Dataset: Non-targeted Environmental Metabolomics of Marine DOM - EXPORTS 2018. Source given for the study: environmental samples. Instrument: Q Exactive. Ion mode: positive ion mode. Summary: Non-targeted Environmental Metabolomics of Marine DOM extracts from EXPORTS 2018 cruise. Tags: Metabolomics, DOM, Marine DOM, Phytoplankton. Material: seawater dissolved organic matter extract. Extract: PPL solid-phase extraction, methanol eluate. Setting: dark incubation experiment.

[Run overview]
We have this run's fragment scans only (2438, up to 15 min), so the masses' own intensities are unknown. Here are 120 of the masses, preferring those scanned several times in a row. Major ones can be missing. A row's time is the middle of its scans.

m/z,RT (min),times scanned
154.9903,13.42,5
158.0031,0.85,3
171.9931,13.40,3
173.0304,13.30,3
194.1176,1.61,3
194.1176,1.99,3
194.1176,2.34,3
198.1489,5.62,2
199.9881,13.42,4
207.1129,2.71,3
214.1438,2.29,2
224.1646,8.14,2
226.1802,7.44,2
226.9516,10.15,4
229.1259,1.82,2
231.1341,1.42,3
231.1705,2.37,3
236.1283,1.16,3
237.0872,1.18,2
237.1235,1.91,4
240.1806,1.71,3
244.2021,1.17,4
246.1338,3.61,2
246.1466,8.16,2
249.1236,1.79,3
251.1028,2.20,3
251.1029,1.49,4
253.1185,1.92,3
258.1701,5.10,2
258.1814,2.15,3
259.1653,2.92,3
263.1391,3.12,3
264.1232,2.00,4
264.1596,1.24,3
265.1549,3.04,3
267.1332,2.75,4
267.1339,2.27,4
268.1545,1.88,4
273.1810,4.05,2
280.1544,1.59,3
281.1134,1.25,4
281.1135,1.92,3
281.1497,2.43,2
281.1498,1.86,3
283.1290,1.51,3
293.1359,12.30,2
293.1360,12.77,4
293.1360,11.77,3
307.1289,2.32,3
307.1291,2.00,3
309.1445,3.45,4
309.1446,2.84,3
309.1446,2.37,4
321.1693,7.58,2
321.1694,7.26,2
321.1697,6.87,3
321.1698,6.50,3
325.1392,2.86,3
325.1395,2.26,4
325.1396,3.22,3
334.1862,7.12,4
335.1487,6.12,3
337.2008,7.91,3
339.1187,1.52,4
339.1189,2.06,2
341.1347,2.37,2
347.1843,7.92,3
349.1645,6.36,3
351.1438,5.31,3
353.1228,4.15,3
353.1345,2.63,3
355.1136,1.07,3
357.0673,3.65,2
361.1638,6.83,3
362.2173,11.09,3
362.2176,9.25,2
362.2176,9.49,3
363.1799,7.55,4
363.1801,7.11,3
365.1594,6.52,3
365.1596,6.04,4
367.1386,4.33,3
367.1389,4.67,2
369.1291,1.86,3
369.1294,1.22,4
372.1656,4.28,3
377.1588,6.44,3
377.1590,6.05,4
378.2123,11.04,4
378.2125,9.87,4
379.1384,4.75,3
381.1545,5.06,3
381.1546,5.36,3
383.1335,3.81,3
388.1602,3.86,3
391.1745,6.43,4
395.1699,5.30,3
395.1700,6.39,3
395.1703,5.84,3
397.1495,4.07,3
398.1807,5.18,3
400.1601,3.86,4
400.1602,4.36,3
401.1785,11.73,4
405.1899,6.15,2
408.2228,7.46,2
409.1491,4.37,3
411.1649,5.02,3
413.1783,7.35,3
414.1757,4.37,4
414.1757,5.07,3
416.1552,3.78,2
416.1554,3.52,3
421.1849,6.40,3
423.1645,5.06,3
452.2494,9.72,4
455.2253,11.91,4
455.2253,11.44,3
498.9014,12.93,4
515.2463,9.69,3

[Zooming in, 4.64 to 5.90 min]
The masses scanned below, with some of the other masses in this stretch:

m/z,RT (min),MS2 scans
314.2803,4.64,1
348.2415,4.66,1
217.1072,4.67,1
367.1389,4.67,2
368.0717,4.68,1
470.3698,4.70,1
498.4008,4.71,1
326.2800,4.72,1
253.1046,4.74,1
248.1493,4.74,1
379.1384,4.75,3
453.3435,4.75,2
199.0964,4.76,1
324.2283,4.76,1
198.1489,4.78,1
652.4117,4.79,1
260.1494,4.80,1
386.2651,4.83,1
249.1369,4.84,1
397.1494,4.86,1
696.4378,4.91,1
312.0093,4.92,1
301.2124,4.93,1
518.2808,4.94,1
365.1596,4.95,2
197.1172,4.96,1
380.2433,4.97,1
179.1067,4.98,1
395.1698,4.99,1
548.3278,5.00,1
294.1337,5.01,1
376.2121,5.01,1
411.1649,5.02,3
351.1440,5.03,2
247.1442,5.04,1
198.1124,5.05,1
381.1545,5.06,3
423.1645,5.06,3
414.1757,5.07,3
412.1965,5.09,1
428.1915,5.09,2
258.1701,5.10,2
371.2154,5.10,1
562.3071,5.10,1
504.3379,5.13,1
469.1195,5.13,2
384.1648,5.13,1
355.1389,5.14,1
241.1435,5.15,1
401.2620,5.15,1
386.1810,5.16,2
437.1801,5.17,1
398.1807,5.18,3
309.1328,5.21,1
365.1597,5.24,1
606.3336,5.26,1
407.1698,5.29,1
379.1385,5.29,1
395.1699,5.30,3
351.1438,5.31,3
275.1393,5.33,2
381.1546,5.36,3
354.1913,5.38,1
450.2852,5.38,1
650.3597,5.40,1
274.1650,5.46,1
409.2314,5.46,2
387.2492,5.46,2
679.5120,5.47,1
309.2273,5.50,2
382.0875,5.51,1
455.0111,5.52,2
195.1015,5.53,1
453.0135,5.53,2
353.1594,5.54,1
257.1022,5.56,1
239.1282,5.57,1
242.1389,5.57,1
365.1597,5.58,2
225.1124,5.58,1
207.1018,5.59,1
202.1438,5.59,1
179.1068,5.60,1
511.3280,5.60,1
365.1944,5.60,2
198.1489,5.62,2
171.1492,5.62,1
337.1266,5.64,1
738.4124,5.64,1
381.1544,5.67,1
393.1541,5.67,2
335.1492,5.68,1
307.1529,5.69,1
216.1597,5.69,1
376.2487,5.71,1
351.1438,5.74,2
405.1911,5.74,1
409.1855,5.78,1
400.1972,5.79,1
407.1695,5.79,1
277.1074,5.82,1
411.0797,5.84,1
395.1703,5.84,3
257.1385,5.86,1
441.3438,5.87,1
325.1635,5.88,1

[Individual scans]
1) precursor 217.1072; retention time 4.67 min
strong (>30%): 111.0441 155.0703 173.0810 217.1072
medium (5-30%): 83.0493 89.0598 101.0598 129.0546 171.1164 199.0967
Composition C10H17O5+; not identified further.
Fragment ions:
- 83.0493: C5H7O+
- 89.0598: C4H9O2+
- 101.0598: C5H9O2+
- 111.0441: C6H7O2+
- 129.0546: C6H9O3+ (C4H8O2 lost)
- 155.0703: C8H11O3+ (C2H6O2 lost)
- 173.0810: C8H13O4+ (C2H4O lost)
- 199.0967: C10H15O4+ (H2O lost)
- 217.1072: C10H17O5+ precursor

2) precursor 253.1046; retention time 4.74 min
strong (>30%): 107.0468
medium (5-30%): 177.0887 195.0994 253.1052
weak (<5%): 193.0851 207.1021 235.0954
Likely formula C11H18O5 ([M+Na]+, ion C11H18NaO5+). This ion alone may not settle the call.
Fragment ions:
- 107.0468: C5H8NaO+
- 177.0887: C9H14NaO2+ (C2H4O3 lost)
- 195.0994: C9H16NaO3+ (C2H2O2 lost)
- 253.1052: C11H18NaO5+ precursor

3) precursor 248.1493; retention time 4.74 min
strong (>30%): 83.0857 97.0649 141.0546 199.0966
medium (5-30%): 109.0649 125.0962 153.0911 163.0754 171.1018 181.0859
Comes out with scan 2, and the two masses fit one molecule, C11H18O5, as [M+Na]+ there and [M+NH4]+ here. The ion is then C11H22NO5+.
Fragment ions:
- 83.0857: C6H11+
- 97.0649: C6H9O+
- 109.0649: C7H9O+
- 125.0962: C8H13O+
- 153.0911: C9H13O2+
- 163.0754: C10H11O2+
- 171.1018: C9H15O3+ (C2H7NO2 lost)
- 181.0859: C10H13O3+
- 199.0966: C10H15O4+

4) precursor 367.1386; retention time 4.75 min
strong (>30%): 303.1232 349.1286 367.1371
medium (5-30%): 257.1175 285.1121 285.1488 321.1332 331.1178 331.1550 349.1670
Likely formula C18H22O8 ([M+H]+, ion C18H23O8+).
Fragment ions:
- 257.1175: C16H17O3+
- 285.1121: C17H17O4+
- 303.1232: C17H19O5+ (CH2O2 + H2O lost)
- 321.1332: C17H21O6+ (CH2O2 lost)
- 331.1178: C18H19O6+ (2 H2O lost)
- 349.1286: C18H21O7+ (H2O lost)
- 367.1371: C18H23O8+ precursor

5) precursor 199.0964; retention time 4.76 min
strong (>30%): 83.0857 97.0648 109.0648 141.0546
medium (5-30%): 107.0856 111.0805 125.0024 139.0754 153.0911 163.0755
Composition C10H15O4+; not identified further.
Fragment ions:
- 83.0857: C6H11+
- 97.0648: C6H9O+
- 107.0856: C8H11+ (C2H4O4 lost)
- 109.0648: C7H9O+ (C3H6O3 lost)
- 111.0805: C7H11O+ (C3H4O3 lost)
- 139.0754: C8H11O2+ (C2H4O2 lost)
- 141.0546: C7H9O3+ (C3H6O lost)
- 153.0911: C9H13O2+ (CH2O2 lost)
- 163.0755: C10H11O2+ (2 H2O lost)

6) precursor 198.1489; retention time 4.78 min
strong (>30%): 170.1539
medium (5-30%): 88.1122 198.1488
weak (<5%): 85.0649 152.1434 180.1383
Composition C11H20NO2+; not identified further.
Fragment ions:
- 85.0649: C5H9O+
- 88.1122: C5H14N+
- 152.1434: C10H18N+ (CH2O2 lost)
- 170.1539: C10H20NO+ (CO lost)
- 198.1488: C11H20NO2+ precursor

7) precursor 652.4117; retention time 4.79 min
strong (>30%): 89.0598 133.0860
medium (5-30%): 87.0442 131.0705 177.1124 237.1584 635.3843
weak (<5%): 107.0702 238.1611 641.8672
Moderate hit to HO-PEG14-OH, C(COCCOCCOCCOCCOCCOCCO)OCCOCCOCCOCCOCCOCCOCCO; C28H58O15 as [M+NH4]+. The formula is firmer than the structure.
Fragment ions:
- 87.0442: C4H7O2+
- 89.0598: C4H9O2+
- 131.0705: C6H11O3+
- 133.0860: C6H13O3+
- 177.1124: C8H17O4+

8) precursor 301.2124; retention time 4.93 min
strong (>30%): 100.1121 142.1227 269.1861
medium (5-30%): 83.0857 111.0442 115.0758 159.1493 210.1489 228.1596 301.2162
Likely formula C15H28N2O4 ([M+H]+, ion C15H29N2O4+). Likely class: Fatty Acyls.
Ranked candidates for C15H28N2O4 [M+H]+:
- CC(=O)NCCCCCCNC(=O)CCCCCC(=O)O (in silico): 6%
- COC(=O)CCCCC(=O)NCCCCCCNC(C)=O (in silico): 6%
- none of these: 88%
Fragment ions:
- 83.0857: C6H11+
- 100.1121: C6H14N+
- 111.0442: C6H7O2+
- 115.0758: C6H11O2+
- 142.1227: C8H16NO+
- 159.1493: C8H19N2O+
- 210.1489: C12H20NO2+ (C3H9NO2 lost)
- 228.1596: C12H22NO3+ (C3H7NO lost)
- 269.1861: C14H25N2O3+ (CH4O lost)

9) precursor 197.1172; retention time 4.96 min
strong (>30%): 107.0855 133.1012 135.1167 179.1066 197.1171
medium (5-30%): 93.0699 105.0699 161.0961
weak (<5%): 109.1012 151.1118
Level 2: Loliolide | C11H16O3 | [M+H]+ | CC1(C)CC(O)CC2(C)OC(=O)C=C12. Belongs to Organoheterocyclic compounds / Benzofurans.
Fragment ions:
- 93.0699: C7H9+
- 105.0699: C8H9+ (C3H8O3 lost)
- 107.0855: C8H11+ (C3H6O3 lost)
- 109.1012: C8H13+ (C3H4O3 lost)
- 133.1012: C10H13+ (CH2O2 + H2O lost)
- 135.1167: C10H15+ (CH2O3 lost)
- 151.1118: C10H15O+ (CH2O2 lost)
- 161.0961: C11H13O+ (2 H2O lost)
- 179.1066: C11H15O2+ (H2O lost)
- 197.1171: C11H17O3+ precursor

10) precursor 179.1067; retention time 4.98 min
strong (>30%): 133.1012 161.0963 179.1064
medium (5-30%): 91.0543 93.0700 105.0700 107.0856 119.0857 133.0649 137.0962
Elutes with scan 9, and the two masses fit one molecule, C11H16O3, as [M+H]+ there and [M+H-H2O]+ here. The ion is then C11H15O2+.
Fragment ions:
- 91.0543: C7H7+ (C4H8O2 lost)
- 93.0700: C7H9+ (C4H6O2 lost)
- 105.0700: C8H9+ (C3H6O2 lost)
- 107.0856: C8H11+ (C3H4O2 lost)
- 119.0857: C9H11+ (C2H4O2 lost)
- 133.0649: C9H9O+ (C2H6O lost)
- 133.1012: C10H13+ (CH2O2 lost)
- 137.0962: C9H13O+ (C2H2O lost)
- 161.0963: C11H13O+ (H2O lost)
- 179.1064: C11H15O2+ precursor

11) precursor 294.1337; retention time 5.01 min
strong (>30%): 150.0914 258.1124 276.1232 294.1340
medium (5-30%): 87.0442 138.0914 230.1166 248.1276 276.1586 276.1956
Likely formula C15H19NO5 ([M+H]+, ion C15H20NO5+).
Fragment ions:
- 87.0442: C4H7O2+
- 138.0914: C8H12NO+
- 150.0914: C9H12NO+
- 248.1276: C14H18NO3+ (CH2O2 lost)
- 258.1124: C15H16NO3+ (2 H2O lost)
- 276.1232: C15H18NO4+ (H2O lost)
- 294.1340: C15H20NO5+ precursor

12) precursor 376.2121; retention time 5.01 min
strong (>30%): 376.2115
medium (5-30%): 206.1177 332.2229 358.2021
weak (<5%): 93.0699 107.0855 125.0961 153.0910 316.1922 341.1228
Composition C21H30NO5+; not identified further.
Fragment ions:
- 93.0699: C7H9+
- 107.0855: C8H11+
- 125.0961: C8H13O+
- 153.0910: C9H13O2+
- 206.1177: C12H16NO2+
- 332.2229: C20H30NO3+ (CO2 lost)
- 358.2021: C21H28NO4+ (H2O lost)
- 376.2115: C21H30NO5+ precursor

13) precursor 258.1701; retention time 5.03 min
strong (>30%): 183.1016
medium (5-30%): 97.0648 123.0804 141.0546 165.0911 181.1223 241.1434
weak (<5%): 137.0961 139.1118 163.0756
Composition C13H24NO4+; not identified further.
Fragment ions:
- 97.0648: C6H9O+
- 137.0961: C9H13O+
- 139.1118: C9H15O+
- 141.0546: C7H9O3+
- 165.0911: C10H13O2+
- 181.1223: C11H17O2+ (C2H7NO2 lost)
- 183.1016: C10H15O3+ (C3H9NO lost)
- 241.1434: C13H21O4+ (NH3 lost)

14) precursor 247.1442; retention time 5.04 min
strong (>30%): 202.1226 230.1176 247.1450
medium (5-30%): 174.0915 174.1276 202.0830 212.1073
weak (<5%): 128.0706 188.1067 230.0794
Composition C14H19N2O2+; not identified further.
Fragment ions:
- 128.0706: C6H10NO2+
- 174.0915: C11H12NO+ (C3H7NO lost)
- 174.1276: C12H16N+ (C2H3NO2 lost)
- 188.1067: C12H14NO+ (C2H5NO lost)
- 202.1226: C13H16NO+ (CH3NO lost)
- 212.1073: C14H14NO+ (H2O + NH3 lost)
- 230.1176: C14H16NO2+ (NH3 lost)
- 247.1450: C14H19N2O2+ precursor

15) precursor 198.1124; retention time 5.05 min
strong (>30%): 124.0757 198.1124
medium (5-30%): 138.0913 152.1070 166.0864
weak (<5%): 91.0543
Likely formula C10H15NO3 ([M+H]+, ion C10H16NO3+).
Fragment ions:
- 91.0543: C7H7+
- 124.0757: C7H10NO+ (C3H6O2 lost)
- 138.0913: C8H12NO+ (C2H4O2 lost)
- 152.1070: C9H14NO+ (CH2O2 lost)
- 166.0864: C9H12NO2+ (CH4O lost)
- 198.1124: C10H16NO3+ precursor

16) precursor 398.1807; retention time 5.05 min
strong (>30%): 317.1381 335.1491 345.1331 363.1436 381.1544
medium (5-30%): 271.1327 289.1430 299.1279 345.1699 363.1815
Composition C19H28NO8+; not identified further.
Fragment ions:
- 271.1327: C17H19O3+
- 289.1430: C17H21O4+
- 299.1279: C18H19O4+
- 317.1381: C18H21O5+
- 335.1491: C18H23O6+ (CH5NO2 lost)
- 345.1331: C19H21O6+ (2 H2O + NH3 lost)
- 363.1436: C19H23O7+ (H2O + NH3 lost)
- 381.1544: C19H25O8+ (NH3 lost)

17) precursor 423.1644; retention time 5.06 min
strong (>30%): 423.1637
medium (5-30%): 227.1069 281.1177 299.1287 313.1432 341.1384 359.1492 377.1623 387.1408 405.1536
Likely formula C21H26O9 ([M+H]+, ion C21H27O9+). Likely class: Prenol lipids.
Fragment ions:
- 227.1069: C15H15O2+
- 281.1177: C18H17O3+
- 299.1287: C18H19O4+
- 313.1432: C19H21O4+
- 341.1384: C20H21O5+
- 359.1492: C20H23O6+ (CH2O2 + H2O lost)
- 405.1536: C21H25O8+ (H2O lost)
- 423.1637: C21H27O9+ precursor

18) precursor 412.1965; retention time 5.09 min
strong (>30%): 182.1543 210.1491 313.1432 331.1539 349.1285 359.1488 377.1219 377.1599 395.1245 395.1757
Composition C20H30NO8+; not identified further.
Fragment ions:
- 182.1543: C11H20NO+
- 210.1491: C12H20NO2+
- 313.1432: C19H21O4+
- 331.1539: C19H23O5+
- 349.1285: C18H21O7+
- 359.1488: C20H23O6+ (2 H2O + NH3 lost)
- 377.1599: C20H25O7+ (H2O + NH3 lost)

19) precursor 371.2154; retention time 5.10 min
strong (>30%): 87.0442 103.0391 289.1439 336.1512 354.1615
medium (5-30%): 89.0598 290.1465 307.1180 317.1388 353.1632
By mass alone: 103.0391 C4H7O3+, 89.0598 C4H9O2+, 87.0442 C4H7O2+. Commonly read as 89.0598 (polyethylene glycol unit), though other structures fit.

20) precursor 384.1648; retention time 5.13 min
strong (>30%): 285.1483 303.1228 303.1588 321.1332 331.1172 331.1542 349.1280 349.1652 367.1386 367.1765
Likely formula C18H22O8 ([M+NH4]+, ion C18H26NO8+).
Fragment ions:
- 303.1228: C17H19O5+
- 321.1332: C17H21O6+ (CH5NO2 lost)
- 331.1172: C18H19O6+ (2 H2O + NH3 lost)
- 349.1280: C18H21O7+ (H2O + NH3 lost)
- 367.1386: C18H23O8+ (NH3 lost)

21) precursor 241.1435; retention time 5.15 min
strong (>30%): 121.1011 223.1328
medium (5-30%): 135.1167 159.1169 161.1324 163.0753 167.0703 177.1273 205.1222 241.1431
Composition C13H21O4+; not identified further.
Fragment ions:
- 121.1011: C9H13+
- 135.1167: C10H15+
- 159.1169: C12H15+
- 161.1324: C12H17+ (CH4O4 lost)
- 163.0753: C10H11O2+
- 167.0703: C9H11O3+ (C4H10O lost)
- 177.1273: C12H17O+ (CH2O2 + H2O lost)
- 205.1222: C13H17O2+ (2 H2O lost)
- 223.1328: C13H19O3+ (H2O lost)
- 241.1431: C13H21O4+ precursor

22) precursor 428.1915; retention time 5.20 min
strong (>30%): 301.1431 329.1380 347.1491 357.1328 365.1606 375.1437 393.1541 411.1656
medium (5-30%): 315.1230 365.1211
Likely formula C20H26O9 ([M+NH4]+, ion C20H30NO9+).
Fragment ions:
- 301.1431: C18H21O4+
- 315.1230: C18H19O5+
- 329.1380: C19H21O5+
- 347.1491: C19H23O6+
- 357.1328: C20H21O6+
- 365.1606: C19H25O7+ (CH5NO2 lost)
- 375.1437: C20H23O7+ (2 H2O + NH3 lost)
- 393.1541: C20H25O8+ (H2O + NH3 lost)
- 411.1656: C20H27O9+ (NH3 lost)

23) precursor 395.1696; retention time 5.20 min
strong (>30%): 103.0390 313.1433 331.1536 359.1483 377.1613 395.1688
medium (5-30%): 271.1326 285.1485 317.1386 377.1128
Likely formula C20H26O8 ([M+H]+, ion C20H27O8+). Likely class: Prenol lipids.
Fragment ions:
- 103.0390: C4H7O3+
- 271.1326: C17H19O3+
- 285.1485: C18H21O3+
- 313.1433: C19H21O4+
- 317.1386: C18H21O5+ (C2H6O3 lost)
- 331.1536: C19H23O5+ (CH2O2 + H2O lost)
- 359.1483: C20H23O6+ (2 H2O lost)
- 395.1688: C20H27O8+ precursor

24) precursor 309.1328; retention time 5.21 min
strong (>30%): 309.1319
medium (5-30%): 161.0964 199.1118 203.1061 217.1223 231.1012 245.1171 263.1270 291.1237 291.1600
Likely formula C16H20O6 ([M+H]+, ion C16H21O6+).
Fragment ions:
- 161.0964: C11H13O+
- 199.1118: C14H15O+
- 203.1061: C13H15O2+
- 217.1223: C14H17O2+ (C2H4O4 lost)
- 231.1012: C14H15O3+ (C2H6O3 lost)
- 245.1171: C15H17O3+ (CH2O2 + H2O lost)
- 291.1237: C16H19O5+ (H2O lost)
- 309.1319: C16H21O6+ precursor

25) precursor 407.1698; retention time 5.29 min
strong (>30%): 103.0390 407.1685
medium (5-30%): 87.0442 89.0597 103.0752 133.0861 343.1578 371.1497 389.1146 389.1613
Likely formula C21H26O8 ([M+H]+, ion C21H27O8+).
Fragment ions:
- 87.0442: C4H7O2+
- 89.0597: C4H9O2+
- 103.0390: C4H7O3+
- 103.0752: C5H11O2+
- 133.0861: C6H13O3+
- 371.1497: C21H23O6+ (2 H2O lost)
- 407.1685: C21H27O8+ precursor

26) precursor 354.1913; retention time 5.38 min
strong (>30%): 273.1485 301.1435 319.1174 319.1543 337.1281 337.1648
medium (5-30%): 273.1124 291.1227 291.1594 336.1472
Likely formula C18H24O6 ([M+NH4]+, ion C18H28NO6+).
Fragment ions:
- 273.1124: C16H17O4+
- 273.1485: C17H21O3+
- 291.1227: C16H19O5+
- 291.1594: C17H23O4+ (CH5NO2 lost)
- 301.1435: C18H21O4+ (2 H2O + NH3 lost)
- 319.1543: C18H23O5+ (H2O + NH3 lost)
- 337.1648: C18H25O6+ (NH3 lost)

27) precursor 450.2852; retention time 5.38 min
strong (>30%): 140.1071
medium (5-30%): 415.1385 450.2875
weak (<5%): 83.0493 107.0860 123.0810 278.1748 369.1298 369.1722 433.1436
By mass alone: 140.1071 C8H14NO+. Formula candidates: C25H40NO6+ 0.43.

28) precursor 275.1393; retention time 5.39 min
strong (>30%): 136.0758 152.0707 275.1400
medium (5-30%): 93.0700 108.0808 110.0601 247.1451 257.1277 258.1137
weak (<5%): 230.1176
Likely formula C15H18N2O3 ([M+H]+, ion C15H19N2O3+).
Fragment ions:
- 93.0700: C7H9+
- 108.0808: C7H10N+
- 110.0601: C6H8NO+
- 136.0758: C8H10NO+
- 152.0707: C8H10NO2+
- 230.1176: C14H16NO2+ (CH3NO lost)
- 247.1451: C14H19N2O2+ (CO lost)
- 257.1277: C15H17N2O2+ (H2O lost)
- 275.1400: C15H19N2O3+ precursor

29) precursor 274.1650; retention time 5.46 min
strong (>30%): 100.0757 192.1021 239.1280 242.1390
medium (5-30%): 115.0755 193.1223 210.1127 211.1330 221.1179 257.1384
Composition C13H24NO5+; not identified further.
Fragment ions:
- 100.0757: C5H10NO+
- 115.0755: C6H11O2+
- 192.1021: C11H14NO2+
- 193.1223: C12H17O2+
- 210.1127: C11H16NO3+
- 211.1330: C12H19O3+ (CH5NO2 lost)
- 221.1179: C13H17O3+ (2 H2O + NH3 lost)
- 239.1280: C13H19O4+ (H2O + NH3 lost)
- 242.1390: C12H20NO4+ (CH4O lost)
- 257.1384: C13H21O5+ (NH3 lost)

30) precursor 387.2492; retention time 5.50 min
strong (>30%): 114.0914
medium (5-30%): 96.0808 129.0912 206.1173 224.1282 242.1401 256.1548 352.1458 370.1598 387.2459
Likely formula C19H34N2O6 ([M+H]+, ion C19H35N2O6+).
Fragment ions:
- 96.0808: C6H10N+
- 114.0914: C6H12NO+
- 129.0912: C7H13O2+
- 206.1173: C12H16NO2+
- 224.1282: C12H18NO3+
- 256.1548: C13H22NO4+
- 387.2459: C19H35N2O6+ precursor

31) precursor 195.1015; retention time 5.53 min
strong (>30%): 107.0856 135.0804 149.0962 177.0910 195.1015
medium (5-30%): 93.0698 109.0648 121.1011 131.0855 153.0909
Likely formula C11H14O3 ([M+H]+, ion C11H15O3+).
Ranked candidates for C11H14O3 [M+H]+:
- Dehydrololiolide, (R)-, CC1(C)CC(=O)CC2(C)OC(=O)C=C12: 27%
- none of these: 73%
Fragment ions:
- 93.0698: C7H9+
- 107.0856: C8H11+ (C3H4O3 lost)
- 109.0648: C7H9O+ (C4H6O2 lost)
- 121.1011: C9H13+ (C2H2O3 lost)
- 131.0855: C10H11+ (CH2O2 + H2O lost)
- 135.0804: C9H11O+ (C2H4O2 lost)
- 149.0962: C10H13O+ (CH2O2 lost)
- 153.0909: C9H13O2+ (C2H2O lost)
- 177.0910: C11H13O2+ (H2O lost)
- 195.1015: C11H15O3+ precursor

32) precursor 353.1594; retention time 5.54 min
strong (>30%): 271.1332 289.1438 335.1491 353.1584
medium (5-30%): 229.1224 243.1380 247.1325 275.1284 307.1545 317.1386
Composition C18H25O7+; not identified further.
Fragment ions:
- 229.1224: C15H17O2+
- 243.1380: C16H19O2+
- 247.1325: C15H19O3+
- 271.1332: C17H19O3+
- 275.1284: C16H19O4+ (C2H6O3 lost)
- 289.1438: C17H21O4+ (CH2O2 + H2O lost)
- 307.1545: C17H23O5+ (CH2O2 lost)
- 317.1386: C18H21O5+ (2 H2O lost)
- 335.1491: C18H23O6+ (H2O lost)
- 353.1584: C18H25O7+ precursor

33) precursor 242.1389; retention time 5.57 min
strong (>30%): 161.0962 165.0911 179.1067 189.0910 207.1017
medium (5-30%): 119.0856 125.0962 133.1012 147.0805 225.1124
Composition C12H20NO4+; not identified further.
Fragment ions:
- 119.0856: C9H11+
- 125.0962: C8H13O+
- 133.1012: C10H13+
- 147.0805: C10H11O+
- 161.0962: C11H13O+
- 165.0911: C10H13O2+ (C2H7NO2 lost)
- 179.1067: C11H15O2+ (CH5NO2 lost)
- 189.0910: C12H13O2+ (2 H2O + NH3 lost)
- 207.1017: C12H15O3+ (H2O + NH3 lost)
- 225.1124: C12H17O4+ (NH3 lost)

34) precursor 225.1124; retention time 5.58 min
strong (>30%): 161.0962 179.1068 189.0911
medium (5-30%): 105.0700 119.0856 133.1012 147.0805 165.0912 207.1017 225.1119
Composition C12H17O4+; not identified further.
Fragment ions:
- 105.0700: C8H9+
- 119.0856: C9H11+
- 133.1012: C10H13+ (C2H4O4 lost)
- 147.0805: C10H11O+ (C2H6O3 lost)
- 161.0962: C11H13O+ (CH2O2 + H2O lost)
- 165.0912: C10H13O2+ (C2H4O2 lost)
- 179.1068: C11H15O2+ (CH2O2 lost)
- 189.0911: C12H13O2+ (2 H2O lost)
- 207.1017: C12H15O3+ (H2O lost)
- 225.1119: C12H17O4+ precursor

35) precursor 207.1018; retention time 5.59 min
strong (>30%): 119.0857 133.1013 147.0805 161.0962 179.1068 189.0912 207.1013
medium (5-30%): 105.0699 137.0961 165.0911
Composition C12H15O3+; not identified further.
Fragment ions:
- 105.0699: C8H9+
- 119.0857: C9H11+ (C3H4O3 lost)
- 133.1013: C10H13+ (C2H2O3 lost)
- 137.0961: C9H13O+ (C3H2O2 lost)
- 147.0805: C10H11O+ (C2H4O2 lost)
- 161.0962: C11H13O+ (CH2O2 lost)
- 165.0911: C10H13O2+ (C2H2O lost)
- 179.1068: C11H15O2+ (CO lost)
- 189.0912: C12H13O2+ (H2O lost)
- 207.1013: C12H15O3+ precursor

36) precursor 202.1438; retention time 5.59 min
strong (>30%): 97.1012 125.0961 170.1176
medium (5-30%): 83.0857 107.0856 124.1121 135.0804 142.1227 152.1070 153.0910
Composition C10H20NO3+; not identified further. Likely class: Fatty Acyls.
Fragment ions:
- 83.0857: C6H11+
- 97.1012: C7H13+
- 107.0856: C8H11+
- 124.1121: C8H14N+ (C2H6O3 lost)
- 125.0961: C8H13O+ (C2H7NO2 lost)
- 135.0804: C9H11O+
- 142.1227: C8H16NO+ (C2H4O2 lost)
- 152.1070: C9H14NO+
- 153.0910: C9H13O2+
- 170.1176: C9H16NO2+ (CH4O lost)

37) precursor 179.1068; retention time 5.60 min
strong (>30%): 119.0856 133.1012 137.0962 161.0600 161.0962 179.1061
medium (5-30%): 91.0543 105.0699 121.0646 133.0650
Composition C11H15O2+; not identified further.
Fragment ions:
- 91.0543: C7H7+ (C4H8O2 lost)
- 105.0699: C8H9+ (C3H6O2 lost)
- 119.0856: C9H11+ (C2H4O2 lost)
- 121.0646: C8H9O+ (C3H6O lost)
- 133.0650: C9H9O+ (C2H6O lost)
- 133.1012: C10H13+ (CH2O2 lost)
- 137.0962: C9H13O+ (C2H2O lost)
- 161.0962: C11H13O+ (H2O lost)
- 179.1061: C11H15O2+ precursor

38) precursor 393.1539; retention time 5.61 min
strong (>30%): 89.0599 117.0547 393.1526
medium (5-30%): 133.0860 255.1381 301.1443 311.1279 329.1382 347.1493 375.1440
Likely formula C20H24O8 ([M+H]+, ion C20H25O8+).
Fragment ions:
- 89.0599: C4H9O2+
- 117.0547: C5H9O3+
- 133.0860: C6H13O3+
- 255.1381: C17H19O2+
- 301.1443: C18H21O4+ (C2H4O4 lost)
- 311.1279: C19H19O4+
- 329.1382: C19H21O5+ (CH2O2 + H2O lost)
- 347.1493: C19H23O6+ (CH2O2 lost)
- 375.1440: C20H23O7+ (H2O lost)
- 393.1526: C20H25O8+ precursor

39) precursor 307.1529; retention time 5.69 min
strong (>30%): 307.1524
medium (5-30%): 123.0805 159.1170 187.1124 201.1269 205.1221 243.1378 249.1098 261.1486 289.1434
Composition C17H23O5+; not identified further. May be an in-source fragment.
Fragment ions:
- 159.1170: C12H15+
- 187.1124: C13H15O+
- 201.1269: C14H17O+
- 205.1221: C13H17O2+
- 243.1378: C16H19O2+ (CH2O2 + H2O lost)
- 261.1486: C16H21O3+ (CH2O2 lost)
- 289.1434: C17H21O4+ (H2O lost)
- 307.1524: C17H23O5+ precursor

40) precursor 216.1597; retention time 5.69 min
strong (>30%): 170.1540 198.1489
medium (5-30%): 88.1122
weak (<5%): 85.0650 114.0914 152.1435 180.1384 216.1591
Likely formula C11H21NO3 ([M+H]+, ion C11H22NO3+). Likely class: Fatty Acyls.
Ranked candidates for C11H21NO3 [M+H]+:
- 6-oxo-6-(pentylamino)hexanoic acid, CCCCCNC(=O)CCCCC(=O)O: 39%
- 6-(3-methylbutylamino)-6-oxohexanoic acid, CC(C)CCNC(=O)CCCCC(=O)O: 19%
- 6-(2-methylbutylamino)-6-oxohexanoic acid, CCC(C)CNC(=O)CCCCC(=O)O: 9%
- none of these: 33%
Fragment ions:
- 85.0650: C5H9O+
- 88.1122: C5H14N+
- 170.1540: C10H20NO+ (CH2O2 lost)
- 198.1489: C11H20NO2+ (H2O lost)
- 216.1591: C11H22NO3+ precursor

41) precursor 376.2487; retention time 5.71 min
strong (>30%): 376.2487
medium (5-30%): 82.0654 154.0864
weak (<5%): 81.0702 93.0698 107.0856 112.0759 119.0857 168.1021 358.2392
Composition C22H34NO4+; not identified further.
Fragment ions:
- 81.0702: C6H9+
- 82.0654: C5H8N+
- 93.0698: C7H9+
- 107.0856: C8H11+
- 112.0759: C6H10NO+
- 119.0857: C9H11+
- 154.0864: C8H12NO2+
- 168.1021: C9H14NO2+
- 376.2487: C22H34NO4+ precursor

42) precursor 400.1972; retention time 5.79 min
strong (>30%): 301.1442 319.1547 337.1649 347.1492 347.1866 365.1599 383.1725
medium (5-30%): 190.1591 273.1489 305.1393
Composition C19H30NO8+; not identified further.
Fragment ions:
- 190.1591: C13H20N+
- 273.1489: C17H21O3+
- 301.1442: C18H21O4+
- 305.1393: C17H21O5+
- 319.1547: C18H23O5+
- 337.1649: C18H25O6+ (CH5NO2 lost)
- 347.1492: C19H23O6+ (2 H2O + NH3 lost)
- 365.1599: C19H25O7+ (H2O + NH3 lost)

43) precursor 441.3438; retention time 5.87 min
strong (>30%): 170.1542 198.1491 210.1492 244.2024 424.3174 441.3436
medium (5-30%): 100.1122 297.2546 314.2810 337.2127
Likely formula C23H44N4O4 ([M+H]+, ion C23H45N4O4+).
Fragment ions:
- 100.1122: C6H14N+
- 170.1542: C10H20NO+
- 198.1491: C11H20NO2+
- 210.1492: C12H20NO2+
- 244.2024: C12H26N3O2+
- 297.2546: C17H33N2O2+
- 314.2810: C17H36N3O2+
- 424.3174: C23H42N3O4+ (NH3 lost)
- 441.3436: C23H45N4O4+ precursor

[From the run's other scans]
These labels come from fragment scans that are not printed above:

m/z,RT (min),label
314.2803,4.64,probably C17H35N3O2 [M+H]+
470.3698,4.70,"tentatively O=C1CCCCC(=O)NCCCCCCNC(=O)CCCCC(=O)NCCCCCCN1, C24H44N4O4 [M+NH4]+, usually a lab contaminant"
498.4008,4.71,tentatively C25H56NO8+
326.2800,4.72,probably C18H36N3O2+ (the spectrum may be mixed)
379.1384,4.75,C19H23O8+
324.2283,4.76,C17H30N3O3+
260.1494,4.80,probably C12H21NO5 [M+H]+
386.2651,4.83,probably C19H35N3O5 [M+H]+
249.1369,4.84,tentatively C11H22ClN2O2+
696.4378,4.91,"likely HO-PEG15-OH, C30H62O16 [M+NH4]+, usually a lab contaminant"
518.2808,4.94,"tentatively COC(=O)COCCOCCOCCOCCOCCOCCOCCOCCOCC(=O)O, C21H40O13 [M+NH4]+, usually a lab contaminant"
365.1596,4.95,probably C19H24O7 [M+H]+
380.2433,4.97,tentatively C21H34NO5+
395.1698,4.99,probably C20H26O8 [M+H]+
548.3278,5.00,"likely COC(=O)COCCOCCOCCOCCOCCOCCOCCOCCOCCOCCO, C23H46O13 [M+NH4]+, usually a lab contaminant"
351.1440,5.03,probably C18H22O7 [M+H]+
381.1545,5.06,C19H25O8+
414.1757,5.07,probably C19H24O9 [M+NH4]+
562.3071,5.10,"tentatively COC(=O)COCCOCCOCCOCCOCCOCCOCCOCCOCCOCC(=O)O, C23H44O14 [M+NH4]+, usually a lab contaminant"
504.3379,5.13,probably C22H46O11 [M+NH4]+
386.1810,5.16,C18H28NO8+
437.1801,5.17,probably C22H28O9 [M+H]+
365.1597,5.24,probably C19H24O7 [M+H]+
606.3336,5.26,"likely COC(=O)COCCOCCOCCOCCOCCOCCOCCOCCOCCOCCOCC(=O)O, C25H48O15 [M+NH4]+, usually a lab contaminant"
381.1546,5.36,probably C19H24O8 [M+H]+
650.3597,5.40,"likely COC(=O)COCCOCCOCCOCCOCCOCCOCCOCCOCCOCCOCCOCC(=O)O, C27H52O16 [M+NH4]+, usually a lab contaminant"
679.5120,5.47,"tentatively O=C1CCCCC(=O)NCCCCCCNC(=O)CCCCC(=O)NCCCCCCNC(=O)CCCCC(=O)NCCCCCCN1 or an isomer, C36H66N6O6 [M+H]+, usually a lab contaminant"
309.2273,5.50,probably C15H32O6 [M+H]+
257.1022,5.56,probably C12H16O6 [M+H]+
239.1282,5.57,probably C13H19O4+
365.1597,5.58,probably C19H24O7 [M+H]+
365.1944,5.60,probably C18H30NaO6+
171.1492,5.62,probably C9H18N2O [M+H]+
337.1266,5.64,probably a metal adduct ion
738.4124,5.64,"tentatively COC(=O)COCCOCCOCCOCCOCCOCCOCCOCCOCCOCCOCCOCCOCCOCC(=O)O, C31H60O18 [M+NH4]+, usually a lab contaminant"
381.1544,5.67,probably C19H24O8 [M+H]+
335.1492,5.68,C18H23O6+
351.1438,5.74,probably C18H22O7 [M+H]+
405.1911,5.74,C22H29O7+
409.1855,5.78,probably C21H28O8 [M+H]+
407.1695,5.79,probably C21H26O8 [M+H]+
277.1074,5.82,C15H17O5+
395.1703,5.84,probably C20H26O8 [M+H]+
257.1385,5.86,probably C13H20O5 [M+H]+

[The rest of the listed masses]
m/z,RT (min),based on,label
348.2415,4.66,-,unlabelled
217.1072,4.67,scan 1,C10H17O5+
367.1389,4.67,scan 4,probably C18H22O8 [M+H]+
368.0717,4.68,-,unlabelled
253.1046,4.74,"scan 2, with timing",probably [M+Na]+ of the molecule that gives 248.1493 (C11H18O5)
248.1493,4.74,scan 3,probably C11H18O5 [M+NH4]+
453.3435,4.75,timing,"probably [M+H]+ of the molecule that gives 470.3698 (tentatively O=C1CCCCC(=O)NCCCCCCNC(=O)CCCCC(=O)NCCCCCCN1), usually a lab contaminant"
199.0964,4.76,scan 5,C10H15O4+
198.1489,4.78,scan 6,C11H20NO2+
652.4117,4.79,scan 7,"tentatively HO-PEG14-OH or an isomer, C28H58O15 [M+NH4]+, usually a lab contaminant"
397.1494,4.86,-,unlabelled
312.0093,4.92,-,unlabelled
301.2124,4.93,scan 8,probably C15H28N2O4 [M+H]+
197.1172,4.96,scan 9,"putatively Loliolide, C11H16O3 [M+H]+"
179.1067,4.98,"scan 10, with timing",probably [M+H-H2O]+ of the molecule that gives 197.1172 (putatively Loliolide)
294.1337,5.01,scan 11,probably C15H19NO5 [M+H]+
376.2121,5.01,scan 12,C21H30NO5+
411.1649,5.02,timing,probably [M+H]+ of the molecule that gives 428.1915 (C20H26O9)
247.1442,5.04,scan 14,C14H19N2O2+
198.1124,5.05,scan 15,probably C10H15NO3 [M+H]+
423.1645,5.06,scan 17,probably C21H26O9 [M+H]+
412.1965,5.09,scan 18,C20H30NO8+
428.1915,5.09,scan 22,probably C20H26O9 [M+NH4]+
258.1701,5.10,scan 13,C13H24NO4+
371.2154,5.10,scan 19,unlabelled
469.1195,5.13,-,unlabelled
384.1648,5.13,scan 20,probably C18H22O8 [M+NH4]+
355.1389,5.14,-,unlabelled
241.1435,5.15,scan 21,C13H21O4+
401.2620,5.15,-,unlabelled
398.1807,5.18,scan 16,C19H28NO8+
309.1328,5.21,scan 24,probably C16H20O6 [M+H]+
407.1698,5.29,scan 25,probably C21H26O8 [M+H]+
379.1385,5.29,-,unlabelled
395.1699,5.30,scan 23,probably C20H26O8 [M+H]+
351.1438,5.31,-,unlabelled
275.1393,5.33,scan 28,probably C15H18N2O3 [M+H]+
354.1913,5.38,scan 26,probably C18H24O6 [M+NH4]+
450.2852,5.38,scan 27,unlabelled
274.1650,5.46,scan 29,C13H24NO5+
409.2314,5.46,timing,probably [M+Na]+ of the molecule that gives 387.2492 (C19H34N2O6)
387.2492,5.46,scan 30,probably C19H34N2O6 [M+H]+
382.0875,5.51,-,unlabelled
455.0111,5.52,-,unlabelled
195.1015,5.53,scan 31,probably C11H14O3 [M+H]+
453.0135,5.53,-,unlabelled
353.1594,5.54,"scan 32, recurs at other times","C18H25O7+ (perhaps background, or a peak's tail)"
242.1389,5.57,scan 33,C12H20NO4+
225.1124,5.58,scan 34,C12H17O4+
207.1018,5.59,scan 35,C12H15O3+
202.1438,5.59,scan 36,C10H20NO3+
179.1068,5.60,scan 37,C11H15O2+
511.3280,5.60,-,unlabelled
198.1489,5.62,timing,probably [M+H-H2O]+ of the molecule that gives 216.1597 (C11H21NO3)
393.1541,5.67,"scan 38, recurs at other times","probably C20H24O8 [M+H]+ (perhaps background, or a peak's tail)"
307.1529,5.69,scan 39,probably C17H23O5+
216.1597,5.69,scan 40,probably C11H21NO3 [M+H]+
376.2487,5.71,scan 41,C22H34NO4+
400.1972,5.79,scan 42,C19H30NO8+
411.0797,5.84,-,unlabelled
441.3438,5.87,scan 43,probably C23H44N4O4 [M+H]+
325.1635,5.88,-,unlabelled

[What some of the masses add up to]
- At 4.70 min, 2 masses probably come from one molecule, tentatively O=C1CCCCC(=O)NCCCCCCNC(=O)CCCCC(=O)NCCCCCCN1 (C24H44N4O4), usually a lab contaminant: 470.3698 [M+NH4]+ and 453.3435 [M+H]+.
- At 4.74 min, 2 masses probably come from one molecule, C11H18O5: 248.1493 [M+NH4]+ and 253.1046 [M+Na]+.
- At 4.96 min, 2 masses probably come from one molecule, putatively Loliolide (C11H16O3): 197.1172 [M+H]+ and 179.1067 [M+H-H2O]+.
- At 5.09 min, 2 masses probably come from one molecule, C20H26O9: 428.1915 [M+NH4]+ and 411.1649 [M+H]+.
- At 5.46 min, 2 masses probably come from one molecule, C19H34N2O6: 387.2492 [M+H]+ and 409.2314 [M+Na]+.
- At 5.69 min, 2 masses probably come from one molecule, C11H21NO3: 216.1597 [M+H]+ and 198.1489 [M+H-H2O]+.